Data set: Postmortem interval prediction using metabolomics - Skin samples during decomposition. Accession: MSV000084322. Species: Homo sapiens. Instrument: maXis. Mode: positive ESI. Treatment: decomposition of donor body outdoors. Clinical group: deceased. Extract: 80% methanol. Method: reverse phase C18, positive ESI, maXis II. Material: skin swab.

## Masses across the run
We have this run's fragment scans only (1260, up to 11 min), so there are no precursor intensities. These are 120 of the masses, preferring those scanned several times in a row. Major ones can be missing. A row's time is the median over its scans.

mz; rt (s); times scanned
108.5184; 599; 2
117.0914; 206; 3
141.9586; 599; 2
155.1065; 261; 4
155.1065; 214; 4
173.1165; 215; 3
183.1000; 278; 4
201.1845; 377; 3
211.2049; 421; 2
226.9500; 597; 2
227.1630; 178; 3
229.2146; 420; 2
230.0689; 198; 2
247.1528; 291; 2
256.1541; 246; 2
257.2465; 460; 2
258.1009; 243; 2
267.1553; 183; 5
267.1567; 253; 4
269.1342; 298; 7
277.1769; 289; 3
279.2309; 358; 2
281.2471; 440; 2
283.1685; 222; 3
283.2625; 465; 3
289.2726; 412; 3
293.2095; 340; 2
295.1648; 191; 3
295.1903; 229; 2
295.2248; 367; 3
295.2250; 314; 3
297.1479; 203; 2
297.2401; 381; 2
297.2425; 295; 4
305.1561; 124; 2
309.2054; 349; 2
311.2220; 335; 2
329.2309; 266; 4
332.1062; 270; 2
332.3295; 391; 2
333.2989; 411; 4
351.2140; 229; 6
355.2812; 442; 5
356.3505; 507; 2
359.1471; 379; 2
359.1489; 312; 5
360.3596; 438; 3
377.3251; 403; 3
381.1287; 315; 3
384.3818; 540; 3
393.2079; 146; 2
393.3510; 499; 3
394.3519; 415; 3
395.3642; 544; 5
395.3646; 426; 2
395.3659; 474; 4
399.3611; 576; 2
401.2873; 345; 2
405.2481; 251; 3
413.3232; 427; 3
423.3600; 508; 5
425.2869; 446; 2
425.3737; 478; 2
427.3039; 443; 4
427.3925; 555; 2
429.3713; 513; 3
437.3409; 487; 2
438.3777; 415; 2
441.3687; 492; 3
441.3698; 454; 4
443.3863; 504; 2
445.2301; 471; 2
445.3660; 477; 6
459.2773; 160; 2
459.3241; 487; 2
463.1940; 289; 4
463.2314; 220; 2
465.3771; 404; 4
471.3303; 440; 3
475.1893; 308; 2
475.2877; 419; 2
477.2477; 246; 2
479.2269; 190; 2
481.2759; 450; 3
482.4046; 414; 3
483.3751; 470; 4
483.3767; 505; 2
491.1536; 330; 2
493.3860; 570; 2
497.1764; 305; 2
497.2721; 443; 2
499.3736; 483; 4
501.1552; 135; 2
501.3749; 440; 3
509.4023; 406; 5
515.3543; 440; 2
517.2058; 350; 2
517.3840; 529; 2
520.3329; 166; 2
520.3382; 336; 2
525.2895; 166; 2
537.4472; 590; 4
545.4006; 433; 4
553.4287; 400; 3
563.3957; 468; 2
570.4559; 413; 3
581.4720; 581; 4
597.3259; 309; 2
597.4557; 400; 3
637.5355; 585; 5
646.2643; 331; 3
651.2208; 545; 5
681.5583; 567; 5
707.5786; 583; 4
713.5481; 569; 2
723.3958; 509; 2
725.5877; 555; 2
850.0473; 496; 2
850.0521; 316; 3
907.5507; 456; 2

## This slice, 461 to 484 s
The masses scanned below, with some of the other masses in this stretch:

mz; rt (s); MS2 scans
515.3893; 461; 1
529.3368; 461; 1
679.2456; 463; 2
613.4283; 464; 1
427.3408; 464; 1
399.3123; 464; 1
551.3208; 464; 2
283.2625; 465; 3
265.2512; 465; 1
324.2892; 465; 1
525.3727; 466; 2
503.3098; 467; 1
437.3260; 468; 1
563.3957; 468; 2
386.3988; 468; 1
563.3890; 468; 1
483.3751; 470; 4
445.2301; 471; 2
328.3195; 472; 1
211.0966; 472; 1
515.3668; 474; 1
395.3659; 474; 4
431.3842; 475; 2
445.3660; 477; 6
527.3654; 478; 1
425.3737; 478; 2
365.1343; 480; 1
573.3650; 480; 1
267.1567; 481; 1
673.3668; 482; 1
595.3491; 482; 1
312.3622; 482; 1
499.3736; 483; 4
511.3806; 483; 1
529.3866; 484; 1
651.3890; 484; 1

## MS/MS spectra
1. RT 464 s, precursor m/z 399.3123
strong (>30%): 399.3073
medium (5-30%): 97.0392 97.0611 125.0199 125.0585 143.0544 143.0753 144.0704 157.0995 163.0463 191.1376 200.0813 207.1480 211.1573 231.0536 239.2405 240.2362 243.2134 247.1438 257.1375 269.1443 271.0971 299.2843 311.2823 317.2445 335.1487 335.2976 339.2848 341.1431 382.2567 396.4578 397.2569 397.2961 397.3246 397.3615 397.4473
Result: Ion formula probably C23H43O5+. This scan alone may not settle the call. Much of the strong signal is not assigned to this ion.

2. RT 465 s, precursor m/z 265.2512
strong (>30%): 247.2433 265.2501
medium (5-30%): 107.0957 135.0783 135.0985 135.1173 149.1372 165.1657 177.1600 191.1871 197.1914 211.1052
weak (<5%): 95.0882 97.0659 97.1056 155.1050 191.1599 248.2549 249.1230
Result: Peaks explained: 247.2433 C18H31+, 135.1173 C10H15+. C18H33O+; most likely C18H32O as [M+H]+. No structure assigned.

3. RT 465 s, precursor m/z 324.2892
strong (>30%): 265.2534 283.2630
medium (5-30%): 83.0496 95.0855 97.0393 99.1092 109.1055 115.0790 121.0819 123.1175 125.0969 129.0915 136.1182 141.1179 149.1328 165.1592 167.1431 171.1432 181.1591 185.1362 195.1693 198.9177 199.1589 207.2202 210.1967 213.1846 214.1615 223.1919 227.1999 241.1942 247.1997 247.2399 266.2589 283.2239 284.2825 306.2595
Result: Fragment formulas: 283.2630 C18H35O2+, 265.2534 C18H33O+, 247.2399 C18H31+, 167.1431 C11H19O+, 149.1328 C11H17+, 129.0915 C7H13O2+. Ion formula probably C20H38NO2+.

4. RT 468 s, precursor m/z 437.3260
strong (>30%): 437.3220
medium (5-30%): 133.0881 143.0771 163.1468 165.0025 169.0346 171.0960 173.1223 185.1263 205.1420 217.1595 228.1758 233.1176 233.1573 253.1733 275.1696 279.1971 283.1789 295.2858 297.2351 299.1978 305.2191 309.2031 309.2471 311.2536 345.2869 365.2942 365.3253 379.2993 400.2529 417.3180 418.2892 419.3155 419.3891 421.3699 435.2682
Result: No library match. No confident formula. Losses from the precursor: H2O to 419.3155, HF to 417.3180.

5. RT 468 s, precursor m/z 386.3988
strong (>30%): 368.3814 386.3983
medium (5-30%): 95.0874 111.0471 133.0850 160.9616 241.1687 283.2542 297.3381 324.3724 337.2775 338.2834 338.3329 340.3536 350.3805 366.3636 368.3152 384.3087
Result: Ion formula probably C24H52NO2+. This scan alone may not settle the call. Much of the strong signal is not assigned to this ion.

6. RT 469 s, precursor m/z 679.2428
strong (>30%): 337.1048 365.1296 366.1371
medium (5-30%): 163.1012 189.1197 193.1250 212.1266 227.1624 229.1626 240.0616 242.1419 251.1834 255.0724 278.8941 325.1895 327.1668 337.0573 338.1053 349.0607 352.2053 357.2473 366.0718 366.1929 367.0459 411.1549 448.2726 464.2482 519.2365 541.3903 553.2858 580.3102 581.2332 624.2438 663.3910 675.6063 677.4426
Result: Ion formula probably C35H35N8O5S+.
Chance of each structure for C35H34N8O5S [M+H]+:
[C-]#[N+]C(=Cc1cc2c(s1)-c1ccc(N(C)CCOC(=O)NCc3ccc(COc4nc(N)nc5nc[nH]c45)cc3)cc1C2(C)C)C(=O)OC, p=0.20
COC(=O)C(C#N)=Cc1cc2c(s1)-c1ccc(N(C)CCOC(=O)NCc3ccc(COc4nc(N)nc5nc[nH]c45)cc3)cc1C2(C)C, p=0.11
other, p=0.69

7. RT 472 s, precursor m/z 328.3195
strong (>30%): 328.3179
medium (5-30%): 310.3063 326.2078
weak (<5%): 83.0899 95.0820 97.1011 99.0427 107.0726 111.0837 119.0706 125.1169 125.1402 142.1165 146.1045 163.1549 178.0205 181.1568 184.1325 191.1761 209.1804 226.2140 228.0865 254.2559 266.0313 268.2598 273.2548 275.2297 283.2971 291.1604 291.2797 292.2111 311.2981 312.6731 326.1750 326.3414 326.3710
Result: Fragments: 311.2981 C20H39O2+, 283.2971 C19H39O+, 99.0427 C5H7O2+, 97.1011 C7H13+. Ion formula probably C20H42NO2+.

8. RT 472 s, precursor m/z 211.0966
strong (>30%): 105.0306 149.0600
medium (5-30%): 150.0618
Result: [M+H]+ of C11H14O4, probably 2-(2-Hydroxyethoxy)ethyl benzoate, O=C(OCCOCCO)c1ccccc1. Class: Benzene and substituted derivatives. This scan alone may not settle the call.
Chance of each structure for C11H14O4 [M+H]+:
2-(2-Hydroxyethoxy)ethyl benzoate, O=C(OCCOCCO)c1ccccc1, p=0.76
other, p=0.24

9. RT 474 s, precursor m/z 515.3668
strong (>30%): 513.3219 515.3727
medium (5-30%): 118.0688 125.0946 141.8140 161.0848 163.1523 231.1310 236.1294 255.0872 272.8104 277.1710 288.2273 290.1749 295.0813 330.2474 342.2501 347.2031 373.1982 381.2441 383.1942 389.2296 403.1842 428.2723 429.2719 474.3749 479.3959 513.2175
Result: Ion formula probably C32H51O5+. This scan alone may not settle the call. Much of the strong signal is not assigned to this ion.

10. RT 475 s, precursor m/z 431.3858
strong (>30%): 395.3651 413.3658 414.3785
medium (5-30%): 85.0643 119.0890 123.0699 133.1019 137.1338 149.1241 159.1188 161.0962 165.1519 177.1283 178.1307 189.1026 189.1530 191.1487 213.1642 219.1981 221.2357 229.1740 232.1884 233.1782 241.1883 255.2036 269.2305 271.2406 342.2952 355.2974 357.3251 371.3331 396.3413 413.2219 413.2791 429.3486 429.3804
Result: Fragments: 395.3651 C29H47+, 213.1642 C16H21+, 133.1019 C10H13+. Ion formula probably C29H51O2+. Much of the strong signal is not assigned to this ion.

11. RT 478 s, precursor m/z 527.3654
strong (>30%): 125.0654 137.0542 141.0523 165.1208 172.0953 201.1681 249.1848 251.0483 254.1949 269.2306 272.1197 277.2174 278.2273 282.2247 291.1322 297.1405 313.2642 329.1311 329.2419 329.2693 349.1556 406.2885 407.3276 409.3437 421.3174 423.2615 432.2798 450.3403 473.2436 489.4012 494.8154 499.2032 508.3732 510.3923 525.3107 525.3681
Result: Ion formula probably C33H51O5+. This scan alone may not settle the call. Much of the strong signal is not assigned to this ion.

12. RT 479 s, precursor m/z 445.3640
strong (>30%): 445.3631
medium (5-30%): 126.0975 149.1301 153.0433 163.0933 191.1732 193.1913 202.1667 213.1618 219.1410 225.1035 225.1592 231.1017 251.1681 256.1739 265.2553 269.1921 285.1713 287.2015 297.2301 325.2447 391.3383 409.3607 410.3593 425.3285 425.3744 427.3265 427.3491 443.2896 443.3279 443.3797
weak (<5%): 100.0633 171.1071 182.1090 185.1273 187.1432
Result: Ion formula probably C29H49O3+. This scan alone may not settle the call.

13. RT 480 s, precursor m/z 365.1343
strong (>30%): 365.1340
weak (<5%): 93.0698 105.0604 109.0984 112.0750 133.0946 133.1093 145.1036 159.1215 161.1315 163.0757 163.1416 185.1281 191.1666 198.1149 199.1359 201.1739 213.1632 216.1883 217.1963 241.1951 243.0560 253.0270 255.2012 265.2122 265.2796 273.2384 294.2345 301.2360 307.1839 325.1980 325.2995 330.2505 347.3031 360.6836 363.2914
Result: The ion is C20H22NaO5+. This ion alone may not settle the call.

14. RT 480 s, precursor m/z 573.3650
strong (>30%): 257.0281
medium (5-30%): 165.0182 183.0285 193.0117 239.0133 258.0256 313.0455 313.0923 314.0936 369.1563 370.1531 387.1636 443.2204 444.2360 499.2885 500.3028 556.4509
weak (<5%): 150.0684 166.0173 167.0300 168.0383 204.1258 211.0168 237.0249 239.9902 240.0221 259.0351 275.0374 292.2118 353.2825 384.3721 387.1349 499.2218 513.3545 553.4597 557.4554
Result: Ion formula probably C30H53O10+. This scan alone may not settle the call.

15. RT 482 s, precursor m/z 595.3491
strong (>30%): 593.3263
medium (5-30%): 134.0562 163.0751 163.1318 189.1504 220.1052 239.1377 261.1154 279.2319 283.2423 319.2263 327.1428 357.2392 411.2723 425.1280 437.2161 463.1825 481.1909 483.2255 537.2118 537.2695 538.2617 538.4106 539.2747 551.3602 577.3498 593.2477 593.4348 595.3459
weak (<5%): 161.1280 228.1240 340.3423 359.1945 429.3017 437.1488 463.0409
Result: Ion formula probably C30H52NaO10+. This ion alone may not settle the call.

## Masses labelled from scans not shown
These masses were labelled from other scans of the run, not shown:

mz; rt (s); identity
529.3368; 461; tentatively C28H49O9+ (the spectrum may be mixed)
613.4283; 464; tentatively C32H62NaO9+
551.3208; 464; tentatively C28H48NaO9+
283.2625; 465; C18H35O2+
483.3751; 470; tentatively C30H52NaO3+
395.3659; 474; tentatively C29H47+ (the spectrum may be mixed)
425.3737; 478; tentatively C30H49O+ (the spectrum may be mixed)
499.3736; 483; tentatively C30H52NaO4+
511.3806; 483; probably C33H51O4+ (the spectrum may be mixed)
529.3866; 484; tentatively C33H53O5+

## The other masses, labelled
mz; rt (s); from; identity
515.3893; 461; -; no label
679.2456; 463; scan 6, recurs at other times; tentatively C35H35N8O5S+ (perhaps background, or a peak's tail)
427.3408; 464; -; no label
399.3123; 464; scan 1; tentatively C23H43O5+ (the spectrum may be mixed)
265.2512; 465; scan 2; probably C18H32O [M+H]+
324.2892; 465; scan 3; tentatively C20H38NO2+
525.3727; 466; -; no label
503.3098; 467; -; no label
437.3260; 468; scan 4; no label
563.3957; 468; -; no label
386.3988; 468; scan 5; tentatively C24H52NO2+ (the spectrum may be mixed)
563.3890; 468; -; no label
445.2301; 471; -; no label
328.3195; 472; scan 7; tentatively C20H42NO2+
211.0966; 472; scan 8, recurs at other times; likely 2-(2-Hydroxyethoxy)ethyl benzoate, C11H14O4 [M+H]+, usually a lab contaminant (perhaps background, or a peak's tail)
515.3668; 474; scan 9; tentatively C32H51O5+ (the spectrum may be mixed)
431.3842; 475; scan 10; tentatively C29H51O2+ (the spectrum may be mixed)
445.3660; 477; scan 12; tentatively C29H49O3+
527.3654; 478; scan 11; tentatively C33H51O5+ (the spectrum may be mixed)
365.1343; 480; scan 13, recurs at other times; probably C20H22NaO5+ (perhaps background, or a peak's tail)
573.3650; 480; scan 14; tentatively C30H53O10+
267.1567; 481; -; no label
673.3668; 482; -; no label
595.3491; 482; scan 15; tentatively C30H52NaO10+
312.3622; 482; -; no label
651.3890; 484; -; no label